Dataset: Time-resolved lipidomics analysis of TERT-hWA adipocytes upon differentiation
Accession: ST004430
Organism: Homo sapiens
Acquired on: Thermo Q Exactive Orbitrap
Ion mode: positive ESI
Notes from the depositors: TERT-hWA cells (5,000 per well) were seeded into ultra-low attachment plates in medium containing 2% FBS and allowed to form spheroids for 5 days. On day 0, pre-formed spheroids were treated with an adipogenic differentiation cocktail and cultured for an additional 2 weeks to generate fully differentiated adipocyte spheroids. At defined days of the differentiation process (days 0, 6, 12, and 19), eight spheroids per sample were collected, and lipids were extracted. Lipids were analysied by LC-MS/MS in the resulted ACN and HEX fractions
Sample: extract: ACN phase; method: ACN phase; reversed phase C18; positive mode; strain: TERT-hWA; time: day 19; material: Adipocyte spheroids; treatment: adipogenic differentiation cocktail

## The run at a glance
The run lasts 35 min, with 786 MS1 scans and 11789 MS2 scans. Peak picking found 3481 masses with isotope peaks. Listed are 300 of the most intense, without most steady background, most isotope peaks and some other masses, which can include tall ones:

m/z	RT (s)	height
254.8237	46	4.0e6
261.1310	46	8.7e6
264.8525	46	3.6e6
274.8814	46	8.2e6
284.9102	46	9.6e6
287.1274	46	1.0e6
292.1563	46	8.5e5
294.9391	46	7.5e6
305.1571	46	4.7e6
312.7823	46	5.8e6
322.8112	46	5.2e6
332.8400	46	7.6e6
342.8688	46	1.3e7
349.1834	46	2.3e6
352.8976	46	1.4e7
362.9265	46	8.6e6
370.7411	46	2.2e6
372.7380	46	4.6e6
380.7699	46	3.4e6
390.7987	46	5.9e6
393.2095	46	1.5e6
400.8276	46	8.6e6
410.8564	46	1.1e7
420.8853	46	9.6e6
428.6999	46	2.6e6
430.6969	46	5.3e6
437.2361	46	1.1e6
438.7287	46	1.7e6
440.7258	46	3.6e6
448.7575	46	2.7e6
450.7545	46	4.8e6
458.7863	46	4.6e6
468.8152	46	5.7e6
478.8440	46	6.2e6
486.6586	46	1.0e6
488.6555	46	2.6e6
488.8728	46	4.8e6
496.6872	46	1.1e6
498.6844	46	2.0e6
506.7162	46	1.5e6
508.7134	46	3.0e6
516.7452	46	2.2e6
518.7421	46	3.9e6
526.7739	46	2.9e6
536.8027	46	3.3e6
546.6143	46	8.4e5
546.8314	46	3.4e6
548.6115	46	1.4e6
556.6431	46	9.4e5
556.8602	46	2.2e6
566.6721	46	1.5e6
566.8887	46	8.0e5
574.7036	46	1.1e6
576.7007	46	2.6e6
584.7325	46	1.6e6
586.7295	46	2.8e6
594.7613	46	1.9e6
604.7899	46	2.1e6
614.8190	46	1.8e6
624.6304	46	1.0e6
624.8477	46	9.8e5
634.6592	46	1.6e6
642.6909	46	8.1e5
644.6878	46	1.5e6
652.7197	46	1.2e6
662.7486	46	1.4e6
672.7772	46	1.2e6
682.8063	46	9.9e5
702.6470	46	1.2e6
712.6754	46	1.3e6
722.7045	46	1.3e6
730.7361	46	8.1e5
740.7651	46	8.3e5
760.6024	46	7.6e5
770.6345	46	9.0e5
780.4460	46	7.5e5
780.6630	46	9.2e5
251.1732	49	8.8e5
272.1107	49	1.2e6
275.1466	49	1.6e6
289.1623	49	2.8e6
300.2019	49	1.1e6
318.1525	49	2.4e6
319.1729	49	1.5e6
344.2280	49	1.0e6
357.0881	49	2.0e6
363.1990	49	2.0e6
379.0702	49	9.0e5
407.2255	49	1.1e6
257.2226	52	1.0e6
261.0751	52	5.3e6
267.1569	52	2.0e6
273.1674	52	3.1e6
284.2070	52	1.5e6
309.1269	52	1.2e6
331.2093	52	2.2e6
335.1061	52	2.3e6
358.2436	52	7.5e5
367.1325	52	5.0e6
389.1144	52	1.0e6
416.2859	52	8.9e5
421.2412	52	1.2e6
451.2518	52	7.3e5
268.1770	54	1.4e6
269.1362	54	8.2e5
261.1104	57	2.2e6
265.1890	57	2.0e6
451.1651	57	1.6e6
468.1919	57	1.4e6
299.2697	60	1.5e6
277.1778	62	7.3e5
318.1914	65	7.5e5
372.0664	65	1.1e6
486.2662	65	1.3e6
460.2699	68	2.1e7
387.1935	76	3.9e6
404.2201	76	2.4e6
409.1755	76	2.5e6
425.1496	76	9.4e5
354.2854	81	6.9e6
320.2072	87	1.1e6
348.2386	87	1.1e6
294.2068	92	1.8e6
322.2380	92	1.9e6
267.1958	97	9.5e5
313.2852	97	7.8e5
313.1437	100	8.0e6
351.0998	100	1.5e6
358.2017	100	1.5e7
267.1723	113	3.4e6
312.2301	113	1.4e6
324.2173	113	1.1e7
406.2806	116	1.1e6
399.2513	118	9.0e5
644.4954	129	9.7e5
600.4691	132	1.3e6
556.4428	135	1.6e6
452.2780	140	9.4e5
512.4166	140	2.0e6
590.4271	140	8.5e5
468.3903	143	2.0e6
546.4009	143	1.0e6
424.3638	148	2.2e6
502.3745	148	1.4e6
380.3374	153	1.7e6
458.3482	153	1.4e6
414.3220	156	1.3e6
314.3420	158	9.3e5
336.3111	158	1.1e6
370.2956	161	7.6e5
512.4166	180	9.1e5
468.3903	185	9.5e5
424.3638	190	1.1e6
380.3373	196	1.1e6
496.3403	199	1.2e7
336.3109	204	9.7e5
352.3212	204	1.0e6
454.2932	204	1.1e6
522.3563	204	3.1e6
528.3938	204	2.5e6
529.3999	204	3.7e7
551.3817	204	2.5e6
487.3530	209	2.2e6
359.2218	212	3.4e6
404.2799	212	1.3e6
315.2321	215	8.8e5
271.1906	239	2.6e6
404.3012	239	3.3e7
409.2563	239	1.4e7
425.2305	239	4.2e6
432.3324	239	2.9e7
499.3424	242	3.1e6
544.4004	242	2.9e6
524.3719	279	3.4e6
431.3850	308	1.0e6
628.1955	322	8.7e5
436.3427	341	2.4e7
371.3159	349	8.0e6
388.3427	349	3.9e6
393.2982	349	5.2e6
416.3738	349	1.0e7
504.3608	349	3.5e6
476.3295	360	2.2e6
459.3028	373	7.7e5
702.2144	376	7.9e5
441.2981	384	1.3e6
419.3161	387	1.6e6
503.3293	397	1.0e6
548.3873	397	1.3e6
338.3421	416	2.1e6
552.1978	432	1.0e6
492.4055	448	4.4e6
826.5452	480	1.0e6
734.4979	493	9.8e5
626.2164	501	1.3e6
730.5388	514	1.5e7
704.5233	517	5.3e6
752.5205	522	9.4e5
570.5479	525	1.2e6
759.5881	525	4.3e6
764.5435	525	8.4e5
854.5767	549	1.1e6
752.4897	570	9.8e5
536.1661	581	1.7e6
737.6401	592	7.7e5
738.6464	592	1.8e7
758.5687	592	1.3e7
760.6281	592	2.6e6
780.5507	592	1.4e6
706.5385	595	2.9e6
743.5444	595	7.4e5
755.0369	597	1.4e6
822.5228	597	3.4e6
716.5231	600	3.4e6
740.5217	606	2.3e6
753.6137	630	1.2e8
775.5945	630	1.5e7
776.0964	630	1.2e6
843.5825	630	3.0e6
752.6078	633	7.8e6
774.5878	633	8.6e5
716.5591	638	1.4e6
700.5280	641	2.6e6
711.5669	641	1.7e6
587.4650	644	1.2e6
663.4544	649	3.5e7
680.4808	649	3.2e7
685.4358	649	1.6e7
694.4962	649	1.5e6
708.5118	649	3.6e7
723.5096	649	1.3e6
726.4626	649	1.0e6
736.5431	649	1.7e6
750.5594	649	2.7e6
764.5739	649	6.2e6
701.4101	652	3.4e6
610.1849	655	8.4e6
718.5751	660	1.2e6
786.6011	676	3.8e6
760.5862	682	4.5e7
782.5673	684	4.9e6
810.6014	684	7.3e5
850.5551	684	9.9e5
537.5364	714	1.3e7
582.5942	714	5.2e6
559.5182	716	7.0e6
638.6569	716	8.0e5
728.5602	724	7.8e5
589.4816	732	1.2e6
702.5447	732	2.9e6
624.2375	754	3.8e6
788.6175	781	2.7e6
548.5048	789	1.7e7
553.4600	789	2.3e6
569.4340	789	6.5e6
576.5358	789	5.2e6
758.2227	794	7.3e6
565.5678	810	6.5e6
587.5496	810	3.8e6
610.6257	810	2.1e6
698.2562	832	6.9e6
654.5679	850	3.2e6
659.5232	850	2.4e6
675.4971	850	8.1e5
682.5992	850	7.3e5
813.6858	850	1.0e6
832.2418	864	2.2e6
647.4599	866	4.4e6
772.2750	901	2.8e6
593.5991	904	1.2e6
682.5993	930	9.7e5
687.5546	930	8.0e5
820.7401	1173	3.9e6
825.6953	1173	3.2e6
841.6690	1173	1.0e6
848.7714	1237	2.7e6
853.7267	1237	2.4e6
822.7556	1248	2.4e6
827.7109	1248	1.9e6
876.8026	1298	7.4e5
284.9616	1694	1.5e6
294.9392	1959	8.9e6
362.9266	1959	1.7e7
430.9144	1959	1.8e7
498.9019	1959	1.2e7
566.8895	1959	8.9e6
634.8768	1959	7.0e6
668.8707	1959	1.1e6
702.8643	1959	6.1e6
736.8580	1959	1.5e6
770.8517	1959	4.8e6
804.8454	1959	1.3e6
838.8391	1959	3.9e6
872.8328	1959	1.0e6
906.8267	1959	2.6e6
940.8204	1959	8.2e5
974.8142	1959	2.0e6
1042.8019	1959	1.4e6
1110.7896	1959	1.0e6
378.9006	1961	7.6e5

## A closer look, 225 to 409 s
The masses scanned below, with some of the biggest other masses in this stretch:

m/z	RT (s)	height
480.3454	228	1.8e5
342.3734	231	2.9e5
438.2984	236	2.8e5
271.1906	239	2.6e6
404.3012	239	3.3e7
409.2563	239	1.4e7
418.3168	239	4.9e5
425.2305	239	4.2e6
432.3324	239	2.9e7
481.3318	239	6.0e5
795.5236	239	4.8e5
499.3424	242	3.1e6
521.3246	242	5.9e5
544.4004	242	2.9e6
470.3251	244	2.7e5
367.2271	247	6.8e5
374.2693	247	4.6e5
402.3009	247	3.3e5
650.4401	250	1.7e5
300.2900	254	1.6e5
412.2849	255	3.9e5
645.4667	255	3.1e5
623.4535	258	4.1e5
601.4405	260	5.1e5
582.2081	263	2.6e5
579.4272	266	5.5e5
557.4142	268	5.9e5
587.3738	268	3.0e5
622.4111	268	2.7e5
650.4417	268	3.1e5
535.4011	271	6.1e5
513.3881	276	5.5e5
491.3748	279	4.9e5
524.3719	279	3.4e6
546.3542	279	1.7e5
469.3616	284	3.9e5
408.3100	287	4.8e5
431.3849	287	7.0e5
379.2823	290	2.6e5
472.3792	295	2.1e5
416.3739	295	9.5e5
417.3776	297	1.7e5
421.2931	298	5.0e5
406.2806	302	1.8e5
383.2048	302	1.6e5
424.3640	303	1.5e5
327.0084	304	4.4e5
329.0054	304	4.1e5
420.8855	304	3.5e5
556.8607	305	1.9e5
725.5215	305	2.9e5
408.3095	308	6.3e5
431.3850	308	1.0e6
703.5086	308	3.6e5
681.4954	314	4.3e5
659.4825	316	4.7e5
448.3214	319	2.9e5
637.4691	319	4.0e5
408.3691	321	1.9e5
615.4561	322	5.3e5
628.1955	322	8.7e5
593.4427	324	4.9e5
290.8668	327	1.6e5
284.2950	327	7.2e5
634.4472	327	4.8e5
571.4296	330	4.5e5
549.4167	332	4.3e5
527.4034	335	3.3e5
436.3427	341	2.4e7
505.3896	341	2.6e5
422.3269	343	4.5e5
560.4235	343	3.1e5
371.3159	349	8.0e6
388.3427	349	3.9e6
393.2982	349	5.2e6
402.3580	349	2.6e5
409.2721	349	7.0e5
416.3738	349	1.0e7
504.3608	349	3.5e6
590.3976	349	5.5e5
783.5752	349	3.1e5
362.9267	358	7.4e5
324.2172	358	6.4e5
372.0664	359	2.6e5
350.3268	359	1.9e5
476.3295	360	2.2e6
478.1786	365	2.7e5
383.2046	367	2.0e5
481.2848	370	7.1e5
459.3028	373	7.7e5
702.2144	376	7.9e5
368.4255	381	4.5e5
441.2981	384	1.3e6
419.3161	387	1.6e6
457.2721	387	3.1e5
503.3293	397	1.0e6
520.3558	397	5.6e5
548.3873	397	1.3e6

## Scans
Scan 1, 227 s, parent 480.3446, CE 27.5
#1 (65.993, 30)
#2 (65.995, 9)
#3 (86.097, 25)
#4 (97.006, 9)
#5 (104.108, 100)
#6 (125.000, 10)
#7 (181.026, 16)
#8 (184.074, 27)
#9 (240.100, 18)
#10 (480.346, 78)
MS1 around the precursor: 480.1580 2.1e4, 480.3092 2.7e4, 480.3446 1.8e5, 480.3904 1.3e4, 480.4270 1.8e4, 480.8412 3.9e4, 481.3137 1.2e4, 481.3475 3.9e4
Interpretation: Likely the lipid LPC O-16:1 (C24H50NO6P, [M+H]+).
Annotated peaks: m/z 86.097 C5H12N+ | m/z 97.006 CH6O3P+ | m/z 104.108 C5H14NO+ | m/z 125.000 C2H6O4P+ | m/z 181.026 C5H10O5P+ | m/z 184.074 C5H15NO4P+ | m/z 240.100 C8H19NO5P+ | m/z 480.346 C24H51NO6P+ (precursor)

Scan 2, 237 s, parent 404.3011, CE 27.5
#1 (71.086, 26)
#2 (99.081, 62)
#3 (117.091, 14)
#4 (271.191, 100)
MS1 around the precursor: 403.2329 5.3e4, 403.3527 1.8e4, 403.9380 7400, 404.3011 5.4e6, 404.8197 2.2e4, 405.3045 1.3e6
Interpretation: The ion is C21H42NO6+.
Annotated peaks: m/z 71.086 C5H11+ | m/z 99.081 C6H11O+ | m/z 117.091 C6H13O2+ | m/z 271.191 C15H27O4+

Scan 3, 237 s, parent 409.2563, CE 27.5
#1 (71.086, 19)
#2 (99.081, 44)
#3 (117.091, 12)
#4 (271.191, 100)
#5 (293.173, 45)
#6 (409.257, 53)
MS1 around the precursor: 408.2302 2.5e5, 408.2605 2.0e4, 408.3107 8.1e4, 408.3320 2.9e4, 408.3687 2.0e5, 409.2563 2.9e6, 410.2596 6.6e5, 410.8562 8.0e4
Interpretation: Comes out with scan 2, and together they fit one molecule, C21H38O6, as [M+NH4]+ there and [M+Na]+ here. [M+Na]+ of C21H38O6, probably Tricaproin (C6:0), CCCCCC(=O)OCC(COC(=O)CCCCC)OC(=O)CCCCC.
Chance of each structure for C21H38O6 [M+Na]+: 71% Tricaproin (C6:0), CCCCCC(=O)OCC(COC(=O)CCCCC)OC(=O)CCCCC | 4% 2,3-bis(2-methylpentanoyloxy)propyl 2-methylpentanoate, CCCC(C)C(=O)OCC(COC(=O)C(C)CCC)OC(=O)C(C)CCC | 4% 2,3-bis(2-ethylbutanoyloxy)propyl 2-ethylbutanoate, CCC(CC)C(=O)OCC(COC(=O)C(CC)CC)OC(=O)C(CC)CC | 21% something else
Annotated peaks: m/z 71.086 C5H11+ from *CCCCC | m/z 99.081 C6H11O+ from *C(=O)CCCCC | m/z 117.091 C6H13O2+ from *OC(=O)CCCCC | m/z 271.191 C15H27O4+ | m/z 293.173 C15H26NaO4+ | m/z 409.257 C21H38NaO6+ (precursor)

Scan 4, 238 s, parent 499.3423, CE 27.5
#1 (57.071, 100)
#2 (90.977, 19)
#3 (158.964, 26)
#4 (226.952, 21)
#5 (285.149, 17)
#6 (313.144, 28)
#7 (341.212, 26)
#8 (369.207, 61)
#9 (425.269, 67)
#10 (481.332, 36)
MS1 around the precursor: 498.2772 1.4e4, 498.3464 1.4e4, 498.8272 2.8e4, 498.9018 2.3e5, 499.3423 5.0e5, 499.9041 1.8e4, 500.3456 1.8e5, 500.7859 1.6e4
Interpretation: C31H47O5+; most likely C31H46O5 as [M+H]+. No structure assigned.
Annotated peaks: m/z 57.071 C4H9+ | m/z 285.149 C18H21O3+ | m/z 313.144 C19H21O4+ | m/z 341.212 C22H29O3+ | m/z 369.207 C23H29O4+ | m/z 425.269 C27H37O4+ | m/z 481.332 C31H45O4+

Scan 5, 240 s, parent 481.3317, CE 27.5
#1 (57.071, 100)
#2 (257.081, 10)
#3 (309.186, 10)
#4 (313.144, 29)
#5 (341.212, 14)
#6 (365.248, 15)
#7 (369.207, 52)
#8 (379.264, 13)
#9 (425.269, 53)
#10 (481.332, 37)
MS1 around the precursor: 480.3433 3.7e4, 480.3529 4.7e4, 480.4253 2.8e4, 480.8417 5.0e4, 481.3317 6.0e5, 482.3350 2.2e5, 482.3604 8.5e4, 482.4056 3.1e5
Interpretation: Comes out with scan 4, and together they fit one molecule, C31H46O5, as [M+H]+ there and [M+H-H2O]+ here. The ion is then C31H45O4+.
Annotated peaks: m/z 57.071 C4H9+ | m/z 257.081 C15H13O4+ | m/z 309.186 C21H25O2+ | m/z 313.144 C19H21O4+ | m/z 341.212 C22H29O3+ | m/z 365.248 C25H33O2+ | m/z 369.207 C23H29O4+ | m/z 379.264 C26H35O2+ | m/z 425.269 C27H37O4+ | m/z 481.332 C31H45O4+ (precursor)

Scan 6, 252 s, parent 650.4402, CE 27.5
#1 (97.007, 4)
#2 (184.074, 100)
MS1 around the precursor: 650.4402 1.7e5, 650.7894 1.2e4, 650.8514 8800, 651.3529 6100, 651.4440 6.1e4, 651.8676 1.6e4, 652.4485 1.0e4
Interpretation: [M+H]+ of PC 25:1;O, C33H64NO9P.
Annotated peaks: m/z 184.074 C5H15NO4P+

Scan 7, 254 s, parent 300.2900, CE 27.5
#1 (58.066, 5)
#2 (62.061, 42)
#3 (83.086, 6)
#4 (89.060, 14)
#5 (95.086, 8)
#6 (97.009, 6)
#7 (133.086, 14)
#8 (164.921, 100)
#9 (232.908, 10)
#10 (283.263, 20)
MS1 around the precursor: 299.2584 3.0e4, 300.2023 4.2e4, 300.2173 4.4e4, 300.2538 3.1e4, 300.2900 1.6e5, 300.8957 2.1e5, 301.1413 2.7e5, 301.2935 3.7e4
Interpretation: Fragments are those of a N-acylethanolamine. Mass fits NAE 16:0, C18H37NO2, as [M+H]+.
Annotated peaks: m/z 58.066 C3H8N+ | m/z 62.061 C2H8NO+ | m/z 83.086 C6H11+ | m/z 95.086 C7H11+ | m/z 283.263 C18H35O2+

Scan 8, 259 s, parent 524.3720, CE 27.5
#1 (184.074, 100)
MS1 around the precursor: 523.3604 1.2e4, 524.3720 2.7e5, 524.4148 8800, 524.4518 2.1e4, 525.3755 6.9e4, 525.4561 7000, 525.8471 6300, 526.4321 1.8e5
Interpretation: The ion is C26H55NO7P+. Class: Glycerophospholipids.
Annotated peaks: m/z 184.074 C5H15NO4P+

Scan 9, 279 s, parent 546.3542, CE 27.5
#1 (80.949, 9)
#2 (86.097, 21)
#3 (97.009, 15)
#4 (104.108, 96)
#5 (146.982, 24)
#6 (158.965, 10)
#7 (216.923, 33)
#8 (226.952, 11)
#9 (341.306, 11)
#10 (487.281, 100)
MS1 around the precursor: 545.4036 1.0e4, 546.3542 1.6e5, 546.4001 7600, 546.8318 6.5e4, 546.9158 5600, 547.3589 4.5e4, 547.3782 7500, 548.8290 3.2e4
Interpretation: A weak lead: LPC 18:0, C26H54NO7P, [M+Na]+.
Annotated peaks: m/z 86.097 C5H12N+ | m/z 104.108 C5H14NO+ | m/z 146.982 C2H5NaO4P+ | m/z 341.306 C21H41O3+ | m/z 487.281 C23H45NaO7P+

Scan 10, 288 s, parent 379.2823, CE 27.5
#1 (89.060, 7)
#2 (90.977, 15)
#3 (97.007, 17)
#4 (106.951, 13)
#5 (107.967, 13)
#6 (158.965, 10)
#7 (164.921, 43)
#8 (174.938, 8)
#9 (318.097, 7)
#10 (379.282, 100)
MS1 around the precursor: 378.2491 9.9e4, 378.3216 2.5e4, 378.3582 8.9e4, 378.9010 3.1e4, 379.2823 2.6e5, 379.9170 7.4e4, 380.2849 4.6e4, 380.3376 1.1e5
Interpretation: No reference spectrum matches. No confident formula. Fragments with one fitting formula: 89.060 C4H9O2+. Often a marker: 89.060 (polyethylene glycol unit); isomers are possible.

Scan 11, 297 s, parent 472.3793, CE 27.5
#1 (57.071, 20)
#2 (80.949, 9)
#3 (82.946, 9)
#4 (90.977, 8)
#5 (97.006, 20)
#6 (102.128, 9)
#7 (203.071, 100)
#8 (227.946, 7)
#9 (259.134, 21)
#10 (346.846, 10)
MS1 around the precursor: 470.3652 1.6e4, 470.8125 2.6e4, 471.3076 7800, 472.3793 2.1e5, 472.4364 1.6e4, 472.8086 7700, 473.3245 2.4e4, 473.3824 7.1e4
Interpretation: The ion is C30H50NO3+. This scan alone may not settle the call.
Annotated peaks: m/z 57.071 C4H9+ | m/z 203.071 C12H11O3+ | m/z 259.134 C16H19O3+

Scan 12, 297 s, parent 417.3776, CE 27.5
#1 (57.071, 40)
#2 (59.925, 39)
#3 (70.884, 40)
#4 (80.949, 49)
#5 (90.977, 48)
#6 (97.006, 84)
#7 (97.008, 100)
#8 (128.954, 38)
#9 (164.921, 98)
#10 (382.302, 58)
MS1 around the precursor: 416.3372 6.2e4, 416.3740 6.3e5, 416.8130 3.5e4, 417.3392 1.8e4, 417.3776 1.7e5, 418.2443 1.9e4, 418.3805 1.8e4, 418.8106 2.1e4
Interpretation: Ion formula probably C24H50NO4+. What was isolated is the M+1 isotope of that ion.

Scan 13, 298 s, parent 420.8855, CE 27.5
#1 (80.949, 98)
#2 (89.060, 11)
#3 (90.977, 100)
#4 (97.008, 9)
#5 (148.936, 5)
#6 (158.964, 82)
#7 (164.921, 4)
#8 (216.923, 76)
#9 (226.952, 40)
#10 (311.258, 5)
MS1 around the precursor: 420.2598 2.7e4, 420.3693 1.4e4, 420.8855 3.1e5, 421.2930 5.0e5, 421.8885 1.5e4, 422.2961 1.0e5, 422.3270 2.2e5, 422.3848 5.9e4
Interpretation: Reads as inorganic or metal-containing ion. The spectrum may be mixed.

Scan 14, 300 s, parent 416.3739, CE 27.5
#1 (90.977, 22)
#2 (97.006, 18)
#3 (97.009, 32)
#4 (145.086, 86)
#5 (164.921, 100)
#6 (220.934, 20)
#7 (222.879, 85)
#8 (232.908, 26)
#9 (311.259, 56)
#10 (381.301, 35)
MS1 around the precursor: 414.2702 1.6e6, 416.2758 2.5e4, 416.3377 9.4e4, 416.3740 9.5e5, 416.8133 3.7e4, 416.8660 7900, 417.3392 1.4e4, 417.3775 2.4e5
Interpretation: Ion formula probably C24H50NO4+. This scan alone may not settle the call. Much of the strong signal is not assigned to this ion.

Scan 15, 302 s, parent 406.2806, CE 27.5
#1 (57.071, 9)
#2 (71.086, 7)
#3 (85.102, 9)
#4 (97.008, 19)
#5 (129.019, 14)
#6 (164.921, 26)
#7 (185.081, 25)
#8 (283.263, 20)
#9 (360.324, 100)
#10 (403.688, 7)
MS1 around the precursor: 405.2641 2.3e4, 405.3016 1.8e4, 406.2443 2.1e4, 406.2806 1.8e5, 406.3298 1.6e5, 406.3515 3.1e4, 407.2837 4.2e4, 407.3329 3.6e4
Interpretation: Ion formula probably C20H40NO7+. Much of the strong signal is not assigned to this ion. The spectrum may be mixed.

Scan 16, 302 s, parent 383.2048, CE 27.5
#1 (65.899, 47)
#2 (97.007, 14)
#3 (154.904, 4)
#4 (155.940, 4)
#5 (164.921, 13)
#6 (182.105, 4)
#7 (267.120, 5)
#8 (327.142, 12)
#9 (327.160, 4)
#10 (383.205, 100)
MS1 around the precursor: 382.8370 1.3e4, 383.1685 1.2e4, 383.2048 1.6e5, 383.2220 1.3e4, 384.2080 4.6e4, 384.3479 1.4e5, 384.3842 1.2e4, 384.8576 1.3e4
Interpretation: The ion is C18H32NaO7+. This scan alone may not settle the call.

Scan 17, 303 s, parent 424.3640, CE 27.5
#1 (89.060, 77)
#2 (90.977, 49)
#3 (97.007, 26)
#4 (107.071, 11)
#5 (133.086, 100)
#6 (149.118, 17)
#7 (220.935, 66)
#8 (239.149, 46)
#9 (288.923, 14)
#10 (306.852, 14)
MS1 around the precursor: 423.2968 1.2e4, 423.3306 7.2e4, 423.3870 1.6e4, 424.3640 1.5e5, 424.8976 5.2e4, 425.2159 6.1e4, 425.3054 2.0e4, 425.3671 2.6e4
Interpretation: [M+NH4]+ of C22H46O6; a weak lead is Laureth-5, CCCCCCCCCCCCOCCOCCOCCOCCOCCO or something close to it.
Annotated peaks: m/z 107.071 C4H11O3+ | m/z 149.118 C7H17O3+ | m/z 239.149 C10H23O6+

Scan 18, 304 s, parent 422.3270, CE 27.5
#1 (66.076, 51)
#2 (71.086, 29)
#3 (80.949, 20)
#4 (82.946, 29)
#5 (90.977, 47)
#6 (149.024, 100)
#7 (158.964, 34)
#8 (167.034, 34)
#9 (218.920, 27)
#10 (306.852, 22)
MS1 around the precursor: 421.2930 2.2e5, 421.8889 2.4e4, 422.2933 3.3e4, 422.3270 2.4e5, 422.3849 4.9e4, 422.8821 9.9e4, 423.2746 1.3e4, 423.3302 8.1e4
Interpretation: The ion is C25H44NO4+. Much of the strong signal is not assigned to this ion.

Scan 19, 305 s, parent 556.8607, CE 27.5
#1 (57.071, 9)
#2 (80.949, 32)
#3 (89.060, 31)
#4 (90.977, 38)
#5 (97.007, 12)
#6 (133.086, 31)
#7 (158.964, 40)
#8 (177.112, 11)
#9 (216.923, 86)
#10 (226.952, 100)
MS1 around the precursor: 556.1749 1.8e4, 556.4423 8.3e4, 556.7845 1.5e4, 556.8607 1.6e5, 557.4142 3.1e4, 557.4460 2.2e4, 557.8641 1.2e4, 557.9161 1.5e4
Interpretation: Reads as inorganic or metal-containing ion.

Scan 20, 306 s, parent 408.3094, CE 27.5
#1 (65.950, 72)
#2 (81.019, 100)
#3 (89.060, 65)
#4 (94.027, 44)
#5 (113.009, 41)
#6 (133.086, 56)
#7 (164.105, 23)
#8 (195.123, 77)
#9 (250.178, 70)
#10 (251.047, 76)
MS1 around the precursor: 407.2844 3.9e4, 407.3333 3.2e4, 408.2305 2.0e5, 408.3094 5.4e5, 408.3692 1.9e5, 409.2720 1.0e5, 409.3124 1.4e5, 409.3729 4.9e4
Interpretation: Ion formula probably C22H43NNaO4+.
Annotated peaks: m/z 94.027 C3H5NNaO+ | m/z 164.105 C8H15NNaO+ | m/z 250.178 C13H25NNaO2+

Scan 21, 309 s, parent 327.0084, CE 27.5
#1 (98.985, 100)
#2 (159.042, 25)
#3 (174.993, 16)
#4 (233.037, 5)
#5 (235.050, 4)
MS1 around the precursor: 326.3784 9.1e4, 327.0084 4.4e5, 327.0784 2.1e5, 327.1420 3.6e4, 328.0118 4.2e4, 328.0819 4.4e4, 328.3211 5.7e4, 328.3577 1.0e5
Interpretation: Ion formula probably C9H19Cl3O4P+.

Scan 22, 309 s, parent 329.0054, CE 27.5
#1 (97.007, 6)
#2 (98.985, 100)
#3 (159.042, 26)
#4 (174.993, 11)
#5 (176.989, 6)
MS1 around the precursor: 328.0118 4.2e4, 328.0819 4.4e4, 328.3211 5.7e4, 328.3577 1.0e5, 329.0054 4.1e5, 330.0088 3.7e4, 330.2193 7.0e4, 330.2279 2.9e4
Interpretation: Ion formula probably C9H19Cl3O4P+. What was isolated is the M+2 isotope of that ion.

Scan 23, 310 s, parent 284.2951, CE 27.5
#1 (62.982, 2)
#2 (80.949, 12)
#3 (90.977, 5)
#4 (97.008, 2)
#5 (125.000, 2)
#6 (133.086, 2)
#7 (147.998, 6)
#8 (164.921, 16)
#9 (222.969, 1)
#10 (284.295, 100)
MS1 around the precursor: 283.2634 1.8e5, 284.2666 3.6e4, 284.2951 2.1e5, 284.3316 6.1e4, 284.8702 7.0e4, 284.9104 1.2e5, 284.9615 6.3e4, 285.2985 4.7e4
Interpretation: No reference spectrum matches. No confident formula.

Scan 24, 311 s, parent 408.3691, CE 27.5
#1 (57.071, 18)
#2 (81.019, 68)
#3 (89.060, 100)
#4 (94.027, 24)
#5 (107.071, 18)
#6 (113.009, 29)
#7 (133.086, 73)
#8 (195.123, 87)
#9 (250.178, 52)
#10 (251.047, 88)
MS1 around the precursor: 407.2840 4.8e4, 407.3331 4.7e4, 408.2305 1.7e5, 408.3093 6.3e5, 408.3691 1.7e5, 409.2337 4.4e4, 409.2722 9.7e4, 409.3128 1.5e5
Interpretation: Ion formula probably C22H50NO5+. The spectrum may be mixed.
Chance of each structure for C22H46O5 [M+NH4]+: 39% 2-[2-[2-(2-tetradecoxyethoxy)ethoxy]ethoxy]ethanol, CCCCCCCCCCCCCCOCCOCCOCCOCCO | 3% CCCCCCCCCCCCC(C)OCCOCCOCCOCCO (in silico) | 58% something else
Annotated peaks: m/z 57.071 C4H9+ | m/z 107.071 C4H11O3+ | m/z 195.123 C8H19O5+

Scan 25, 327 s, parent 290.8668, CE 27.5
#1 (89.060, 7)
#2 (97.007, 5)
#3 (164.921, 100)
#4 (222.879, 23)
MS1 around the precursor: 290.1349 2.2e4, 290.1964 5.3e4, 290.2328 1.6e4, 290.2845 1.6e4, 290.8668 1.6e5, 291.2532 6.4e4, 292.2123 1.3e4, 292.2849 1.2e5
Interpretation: Reads as inorganic or metal-containing ion.

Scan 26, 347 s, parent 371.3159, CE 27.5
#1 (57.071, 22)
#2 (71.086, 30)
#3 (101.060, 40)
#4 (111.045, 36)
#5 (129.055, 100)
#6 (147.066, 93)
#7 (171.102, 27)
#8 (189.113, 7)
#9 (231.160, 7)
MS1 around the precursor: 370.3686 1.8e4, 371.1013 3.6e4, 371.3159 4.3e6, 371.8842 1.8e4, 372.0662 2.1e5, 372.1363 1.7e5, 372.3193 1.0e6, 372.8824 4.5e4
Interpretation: Neutral formula C22H42O4 ([M+H]+); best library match Di(2-ethylhexyl) adipate, SMILES CCCCC(CC)COC(=O)CCCCC(=O)OCC(CC)CCCC.
Annotated peaks: m/z 57.071 C4H9+ from *CCCC | m/z 71.086 C5H11+ | m/z 101.060 C5H9O2+ | m/z 111.045 C6H7O2+ | m/z 129.055 C6H9O3+ | m/z 147.066 C6H11O4+

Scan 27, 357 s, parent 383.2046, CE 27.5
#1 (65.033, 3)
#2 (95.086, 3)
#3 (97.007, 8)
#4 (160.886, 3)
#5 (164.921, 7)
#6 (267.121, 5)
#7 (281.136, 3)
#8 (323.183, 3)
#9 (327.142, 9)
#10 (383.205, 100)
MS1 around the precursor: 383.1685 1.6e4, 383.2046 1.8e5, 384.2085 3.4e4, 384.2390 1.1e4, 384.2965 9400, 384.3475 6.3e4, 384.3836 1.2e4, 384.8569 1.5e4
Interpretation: The ion is C18H32NaO7+. This scan alone may not settle the call.

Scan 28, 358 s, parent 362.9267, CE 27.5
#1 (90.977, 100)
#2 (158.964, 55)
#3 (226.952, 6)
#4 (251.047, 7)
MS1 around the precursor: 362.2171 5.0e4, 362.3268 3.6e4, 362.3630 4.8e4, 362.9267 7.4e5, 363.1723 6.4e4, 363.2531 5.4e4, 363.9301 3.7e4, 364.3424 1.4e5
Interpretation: Reads as salt cluster ion.

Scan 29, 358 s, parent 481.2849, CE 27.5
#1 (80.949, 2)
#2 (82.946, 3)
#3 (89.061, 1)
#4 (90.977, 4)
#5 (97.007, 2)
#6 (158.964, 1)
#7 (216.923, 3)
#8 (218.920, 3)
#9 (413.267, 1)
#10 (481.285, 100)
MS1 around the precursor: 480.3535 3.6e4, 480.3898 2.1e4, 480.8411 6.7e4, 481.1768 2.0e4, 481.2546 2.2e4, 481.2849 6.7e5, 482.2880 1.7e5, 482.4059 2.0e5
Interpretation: Ion formula probably C28H43NaO3P+. This ion alone may not settle the call.

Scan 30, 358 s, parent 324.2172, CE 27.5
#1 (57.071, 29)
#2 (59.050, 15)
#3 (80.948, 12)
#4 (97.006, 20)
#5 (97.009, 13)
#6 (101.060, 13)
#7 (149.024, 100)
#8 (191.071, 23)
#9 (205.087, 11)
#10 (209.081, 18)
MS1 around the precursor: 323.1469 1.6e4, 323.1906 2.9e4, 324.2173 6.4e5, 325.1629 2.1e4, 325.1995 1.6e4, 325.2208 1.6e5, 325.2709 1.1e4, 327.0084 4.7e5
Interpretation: C18H30NO4+; most likely C18H26O4 as [M+NH4]+. No structure assigned. Class: Benzene and substituted derivatives. This scan alone may not settle the call.
Annotated peaks: m/z 57.071 C4H9+ | m/z 59.050 C3H7O+ | m/z 101.060 C5H9O2+ | m/z 149.024 C8H5O3+ | m/z 209.081 C11H13O4+

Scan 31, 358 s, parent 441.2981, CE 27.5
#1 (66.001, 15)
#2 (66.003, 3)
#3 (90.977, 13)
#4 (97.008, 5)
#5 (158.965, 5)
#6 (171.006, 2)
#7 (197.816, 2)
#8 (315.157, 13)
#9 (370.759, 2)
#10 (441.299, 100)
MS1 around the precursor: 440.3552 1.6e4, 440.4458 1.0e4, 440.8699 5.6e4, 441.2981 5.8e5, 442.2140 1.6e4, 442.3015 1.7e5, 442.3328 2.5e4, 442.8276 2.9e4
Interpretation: Ion formula probably C26H42NaO4+.

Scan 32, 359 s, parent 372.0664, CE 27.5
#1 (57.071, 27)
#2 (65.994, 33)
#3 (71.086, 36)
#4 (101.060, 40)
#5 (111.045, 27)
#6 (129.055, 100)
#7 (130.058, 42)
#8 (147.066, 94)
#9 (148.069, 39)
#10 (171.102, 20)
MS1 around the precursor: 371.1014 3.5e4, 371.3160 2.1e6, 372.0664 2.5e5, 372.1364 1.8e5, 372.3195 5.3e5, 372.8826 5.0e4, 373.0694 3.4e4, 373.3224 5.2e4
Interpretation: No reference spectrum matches. No confident formula. Fragments with one fitting formula: 171.102 C9H15O3+, 147.066 C6H11O4+, 129.055 C6H9O3+, 111.045 C6H7O2+, 101.060 C5H9O2+. The spectrum may be mixed.

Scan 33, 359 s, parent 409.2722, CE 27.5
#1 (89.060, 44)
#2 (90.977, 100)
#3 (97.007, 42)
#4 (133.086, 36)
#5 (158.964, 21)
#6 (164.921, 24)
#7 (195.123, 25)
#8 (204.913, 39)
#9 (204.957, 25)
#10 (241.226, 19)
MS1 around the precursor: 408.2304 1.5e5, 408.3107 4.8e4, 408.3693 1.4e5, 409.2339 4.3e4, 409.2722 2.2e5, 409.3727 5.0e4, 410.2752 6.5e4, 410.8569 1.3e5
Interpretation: This mass peaks at the same time as that of scan 26, and together they fit one molecule, C22H42O4, as [M+H]+ there and [M+K]+ here. So this ion is probably C22H42KO4+.

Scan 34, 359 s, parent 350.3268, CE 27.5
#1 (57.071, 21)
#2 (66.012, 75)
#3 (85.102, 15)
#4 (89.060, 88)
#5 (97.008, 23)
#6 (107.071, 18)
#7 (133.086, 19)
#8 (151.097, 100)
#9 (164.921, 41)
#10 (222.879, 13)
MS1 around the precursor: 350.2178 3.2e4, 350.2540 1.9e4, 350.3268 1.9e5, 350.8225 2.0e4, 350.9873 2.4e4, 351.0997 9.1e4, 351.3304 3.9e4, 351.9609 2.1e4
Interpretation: C19H44NO4+; most likely C19H40O4 as [M+NH4]+. No structure assigned. Class: Organooxygen compounds.
Chance of each structure for C19H40O4 [M+NH4]+: 49% 2-[2-(2-tridecoxyethoxy)ethoxy]ethanol, CCCCCCCCCCCCCOCCOCCOCCO | 5% 2-[2-(2-tridecan-2-yloxyethoxy)ethoxy]ethanol, CCCCCCCCCCCC(C)OCCOCCOCCO | 46% something else
Annotated peaks: m/z 57.071 C4H9+ | m/z 85.102 C6H13+ | m/z 107.071 C4H11O3+ | m/z 151.097 C6H15O4+

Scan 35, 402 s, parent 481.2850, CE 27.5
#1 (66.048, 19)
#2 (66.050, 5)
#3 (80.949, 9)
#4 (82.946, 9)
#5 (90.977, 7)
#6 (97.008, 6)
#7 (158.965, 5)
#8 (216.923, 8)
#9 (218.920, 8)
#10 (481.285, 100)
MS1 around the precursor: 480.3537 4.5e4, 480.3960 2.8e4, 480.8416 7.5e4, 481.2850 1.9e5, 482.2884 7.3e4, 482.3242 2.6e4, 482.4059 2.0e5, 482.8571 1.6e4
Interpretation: Ion formula probably C28H43NaO3P+. This ion alone may not settle the call.

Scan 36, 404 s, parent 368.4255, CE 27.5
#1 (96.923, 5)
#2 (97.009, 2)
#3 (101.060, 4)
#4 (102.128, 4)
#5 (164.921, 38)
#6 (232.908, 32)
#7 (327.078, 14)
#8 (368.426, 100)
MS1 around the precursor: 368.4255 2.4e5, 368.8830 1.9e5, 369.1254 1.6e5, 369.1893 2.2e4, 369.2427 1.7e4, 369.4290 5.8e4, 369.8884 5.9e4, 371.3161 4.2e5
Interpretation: Ion formula probably C25H54N+. The spectrum may be mixed.

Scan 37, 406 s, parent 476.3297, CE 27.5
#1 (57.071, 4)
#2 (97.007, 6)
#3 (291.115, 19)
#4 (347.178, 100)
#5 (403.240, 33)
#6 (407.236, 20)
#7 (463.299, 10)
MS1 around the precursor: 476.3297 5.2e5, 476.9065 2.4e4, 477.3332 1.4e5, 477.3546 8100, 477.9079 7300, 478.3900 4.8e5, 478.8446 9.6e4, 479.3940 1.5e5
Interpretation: Tentatively bis(2,4-ditert-butylphenyl) hydrogen phosphite, CC(C)(C)c1ccc(OP(O)Oc2ccc(C(C)(C)C)cc2C(C)(C)C)c(C(C)(C)C)c1 (C28H43O3P, [M+NH4]+). Class: Benzene and substituted derivatives.
Chance of each structure for C28H43O3P [M+NH4]+: 56% bis(2,4-ditert-butylphenyl) hydrogen phosphite, CC(C)(C)c1ccc(OP(O)Oc2ccc(C(C)(C)C)cc2C(C)(C)C)c(C(C)(C)C)c1 | 44% something else
Annotated peaks: m/z 57.071 C4H9+ | m/z 291.115 C16H20O3P+ | m/z 347.178 C20H28O3P+ | m/z 403.240 C24H36O3P+

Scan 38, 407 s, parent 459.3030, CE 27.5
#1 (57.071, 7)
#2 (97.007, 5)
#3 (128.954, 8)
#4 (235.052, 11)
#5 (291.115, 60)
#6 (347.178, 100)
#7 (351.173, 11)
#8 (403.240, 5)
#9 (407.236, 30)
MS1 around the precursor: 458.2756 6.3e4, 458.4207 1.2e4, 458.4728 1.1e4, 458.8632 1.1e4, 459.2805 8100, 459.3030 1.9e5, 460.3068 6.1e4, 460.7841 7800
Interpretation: Tentatively bis(2,4-ditert-butylphenyl) hydrogen phosphite, CC(C)(C)c1ccc(OP(O)Oc2ccc(C(C)(C)C)cc2C(C)(C)C)c(C(C)(C)C)c1 (C28H43O3P, [M+H]+). Class: Benzene and substituted derivatives.
Chance of each structure for C28H43O3P [M+H]+: 60% bis(2,4-ditert-butylphenyl) hydrogen phosphite, CC(C)(C)c1ccc(OP(O)Oc2ccc(C(C)(C)C)cc2C(C)(C)C)c(C(C)(C)C)c1 | 40% something else
Annotated peaks: m/z 57.071 C4H9+ | m/z 235.052 C12H12O3P+ | m/z 291.115 C16H20O3P+ | m/z 347.178 C20H28O3P+ | m/z 403.240 C24H36O3P+

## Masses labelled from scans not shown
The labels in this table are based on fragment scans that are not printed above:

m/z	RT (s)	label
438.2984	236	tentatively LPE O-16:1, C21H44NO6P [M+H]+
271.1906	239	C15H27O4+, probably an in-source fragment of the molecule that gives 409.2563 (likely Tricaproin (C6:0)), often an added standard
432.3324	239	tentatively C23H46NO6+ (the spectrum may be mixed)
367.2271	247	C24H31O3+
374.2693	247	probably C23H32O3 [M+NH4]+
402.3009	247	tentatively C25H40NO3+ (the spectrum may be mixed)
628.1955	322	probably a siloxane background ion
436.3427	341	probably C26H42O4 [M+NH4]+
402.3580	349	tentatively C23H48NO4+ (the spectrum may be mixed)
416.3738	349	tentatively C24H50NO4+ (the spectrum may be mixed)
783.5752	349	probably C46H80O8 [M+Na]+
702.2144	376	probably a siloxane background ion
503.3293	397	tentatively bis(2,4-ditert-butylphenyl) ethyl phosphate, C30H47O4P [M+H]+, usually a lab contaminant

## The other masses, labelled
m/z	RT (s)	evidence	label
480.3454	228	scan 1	likely LPC O-16:1, C24H50NO6P [M+H]+
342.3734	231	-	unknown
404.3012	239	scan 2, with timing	probably [M+NH4]+ of the molecule that gives 409.2563 (likely Tricaproin (C6:0)), often an added standard
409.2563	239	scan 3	likely Tricaproin (C6:0), C21H38O6 [M+Na]+, often an added standard
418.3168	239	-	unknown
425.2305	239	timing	probably [M+K]+ of the molecule that gives 409.2563 (likely Tricaproin (C6:0)), often an added standard
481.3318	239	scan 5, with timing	probably [M+H-H2O]+ of the molecule that gives 499.3424 (C31H46O5)
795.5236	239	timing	probably [2M+Na]+ of the molecule that gives 409.2563 (likely Tricaproin (C6:0)), often an added standard
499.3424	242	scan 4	probably C31H46O5 [M+H]+
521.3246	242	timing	probably [M+Na]+ of the molecule that gives 499.3424 (C31H46O5)
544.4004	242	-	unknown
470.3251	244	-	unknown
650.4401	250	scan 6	PC 25:1;O, C33H64NO9P [M+H]+
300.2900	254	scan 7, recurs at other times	NAE 16:0, C18H37NO2 [M+H]+ (perhaps background, or a peak's tail)
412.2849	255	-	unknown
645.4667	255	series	probably an ethoxylated polymer, one of a series with steps of C2H4O
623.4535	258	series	probably an ethoxylated polymer, one of a series with steps of C2H4O
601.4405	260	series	probably an ethoxylated polymer, one of a series with steps of C2H4O
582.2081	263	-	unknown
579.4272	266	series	probably an ethoxylated polymer, one of a series with steps of C2H4O
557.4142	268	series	probably an ethoxylated polymer, one of a series with steps of C2H4O
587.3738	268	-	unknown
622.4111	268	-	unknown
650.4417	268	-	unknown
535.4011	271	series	probably an ethoxylated polymer, one of a series with steps of C2H4O
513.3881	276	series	probably an ethoxylated polymer, one of a series with steps of C2H4O
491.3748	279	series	probably an ethoxylated polymer, one of a series with steps of C2H4O
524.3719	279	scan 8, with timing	probably [M+H]+ of the molecule that gives 546.3542 (tentatively LPC 18:0)
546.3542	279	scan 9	tentatively LPC 18:0, C26H54NO7P [M+Na]+
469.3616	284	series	probably an ethoxylated polymer, one of a series with steps of C2H4O
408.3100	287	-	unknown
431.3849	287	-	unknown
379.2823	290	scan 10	unknown
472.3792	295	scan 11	probably C30H50NO3+
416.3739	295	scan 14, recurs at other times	tentatively C24H50NO4+ (the spectrum may be mixed) (perhaps background, or a peak's tail)
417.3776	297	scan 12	perhaps an isotope peak of C24H50NO4+
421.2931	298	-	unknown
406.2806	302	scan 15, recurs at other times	tentatively C20H40NO7+ (the spectrum may be mixed) (perhaps background, or a peak's tail)
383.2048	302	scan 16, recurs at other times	probably C18H32NaO7+ (perhaps background, or a peak's tail)
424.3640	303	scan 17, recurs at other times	tentatively Laureth-5 or an isomer, C22H46O6 [M+NH4]+, usually a lab contaminant (perhaps background, or a peak's tail)
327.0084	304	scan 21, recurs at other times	tentatively C9H19Cl3O4P+ (perhaps background, or a peak's tail)
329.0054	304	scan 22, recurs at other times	perhaps an isotope peak of C9H19Cl3O4P+ (perhaps background, or a peak's tail)
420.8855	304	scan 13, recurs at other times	probably an inorganic or metal-containing ion (perhaps background, or a peak's tail)
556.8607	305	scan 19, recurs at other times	probably an inorganic or metal-containing ion (perhaps background, or a peak's tail)
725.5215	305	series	probably an ethoxylated polymer, one of a series with steps of C2H4O
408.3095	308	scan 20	tentatively C22H43NNaO4+
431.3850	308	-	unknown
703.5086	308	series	probably an ethoxylated polymer, one of a series with steps of C2H4O
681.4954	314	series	probably an ethoxylated polymer, one of a series with steps of C2H4O
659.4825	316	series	probably an ethoxylated polymer, one of a series with steps of C2H4O
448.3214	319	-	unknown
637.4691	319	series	probably an ethoxylated polymer, one of a series with steps of C2H4O
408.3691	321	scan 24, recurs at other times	tentatively C22H50NO5+ (the spectrum may be mixed) (perhaps background, or a peak's tail)
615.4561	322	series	probably an ethoxylated polymer, one of a series with steps of C2H4O
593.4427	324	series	probably an ethoxylated polymer, one of a series with steps of C2H4O
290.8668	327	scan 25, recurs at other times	probably an inorganic or metal-containing ion (perhaps background, or a peak's tail)
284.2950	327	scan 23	unknown
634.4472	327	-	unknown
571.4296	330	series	probably an ethoxylated polymer, one of a series with steps of C2H4O
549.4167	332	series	probably an ethoxylated polymer, one of a series with steps of C2H4O
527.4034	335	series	probably an ethoxylated polymer, one of a series with steps of C2H4O
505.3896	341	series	probably an ethoxylated polymer, one of a series with steps of C2H4O
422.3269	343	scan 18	probably C25H44NO4+ (the spectrum may be mixed)
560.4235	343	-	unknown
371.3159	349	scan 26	putatively Di(2-ethylhexyl) adipate, C22H42O4 [M+H]+, usually a lab contaminant
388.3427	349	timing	probably [M+NH4]+ of the molecule that gives 371.3159 (putatively Di(2-ethylhexyl) adipate), usually a lab contaminant
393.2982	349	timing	probably [M+Na]+ of the molecule that gives 371.3159 (putatively Di(2-ethylhexyl) adipate), usually a lab contaminant
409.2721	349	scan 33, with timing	probably [M+K]+ of the molecule that gives 371.3159 (putatively Di(2-ethylhexyl) adipate), usually a lab contaminant
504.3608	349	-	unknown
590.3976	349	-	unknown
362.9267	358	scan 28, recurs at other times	probably a salt cluster ion (perhaps background, or a peak's tail)
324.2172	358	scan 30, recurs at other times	probably C18H26O4 [M+NH4]+ (perhaps background, or a peak's tail)
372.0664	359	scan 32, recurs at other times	unknown (perhaps background, or a peak's tail)
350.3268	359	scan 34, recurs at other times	probably C19H40O4 [M+NH4]+ (perhaps background, or a peak's tail)
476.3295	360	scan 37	tentatively bis(2,4-ditert-butylphenyl) hydrogen phosphite, C28H43O3P [M+NH4]+, usually a lab contaminant
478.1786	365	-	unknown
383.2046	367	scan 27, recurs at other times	probably C18H32NaO7+ (perhaps background, or a peak's tail)
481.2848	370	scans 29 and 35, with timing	probably [M+Na]+ of the molecule that gives 459.3028 (C28H43O3P), usually a lab contaminant
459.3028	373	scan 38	tentatively bis(2,4-ditert-butylphenyl) hydrogen phosphite, C28H43O3P [M+H]+, usually a lab contaminant
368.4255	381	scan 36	tentatively C25H54N+ (the spectrum may be mixed)
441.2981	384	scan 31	tentatively C26H42NaO4+, which with 419.3161 and 457.2721 fits [M+Na]+ of C26H42O4
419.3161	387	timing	probably [M+H]+ of the molecule that gives 441.2981 (tentatively C26H42O4)
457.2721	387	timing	probably [M+K]+ of the molecule that gives 441.2981 (tentatively C26H42O4)
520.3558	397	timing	probably [M+NH4]+ of the molecule that gives 503.3293 (tentatively bis(2,4-ditert-butylphenyl) ethyl phosphate), usually a lab contaminant
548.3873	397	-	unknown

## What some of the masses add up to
- At 239 s, 5 masses probably come from one molecule, likely Tricaproin (C6:0) (C21H38O6), often an added standard: 409.2563 [M+Na]+, 404.3012 [M+NH4]+, 425.2305 [M+K]+, 795.5236 [2M+Na]+ and 271.1906 fragment.
- At 242 s, 3 masses probably come from one molecule, C31H46O5: 499.3424 [M+H]+, 521.3246 [M+Na]+ and 481.3318 [M+H-H2O]+.
- At 279 s, 2 masses probably come from one molecule, tentatively LPC 18:0 (C26H54NO7P): 546.3542 [M+Na]+ and 524.3719 [M+H]+.
- At 349 s, 4 masses probably come from one molecule, putatively Di(2-ethylhexyl) adipate (C22H42O4), usually a lab contaminant: 371.3159 [M+H]+, 393.2982 [M+Na]+, 388.3427 [M+NH4]+ and 409.2721 [M+K]+.
- At 373 s, 2 masses probably come from one molecule, tentatively bis(2,4-ditert-butylphenyl) hydrogen phosphite (C28H43O3P), usually a lab contaminant: 459.3028 [M+H]+ and 481.2848 [M+Na]+.
- At 384 s, 3 masses probably come from one molecule, C26H42O4: 441.2981 [M+Na]+, 419.3161 [M+H]+ and 457.2721 [M+K]+.
- At 397 s, 2 masses probably come from one molecule, tentatively bis(2,4-ditert-butylphenyl) ethyl phosphate (C30H47O4P), usually a lab contaminant: 503.3293 [M+H]+ and 520.3558 [M+NH4]+.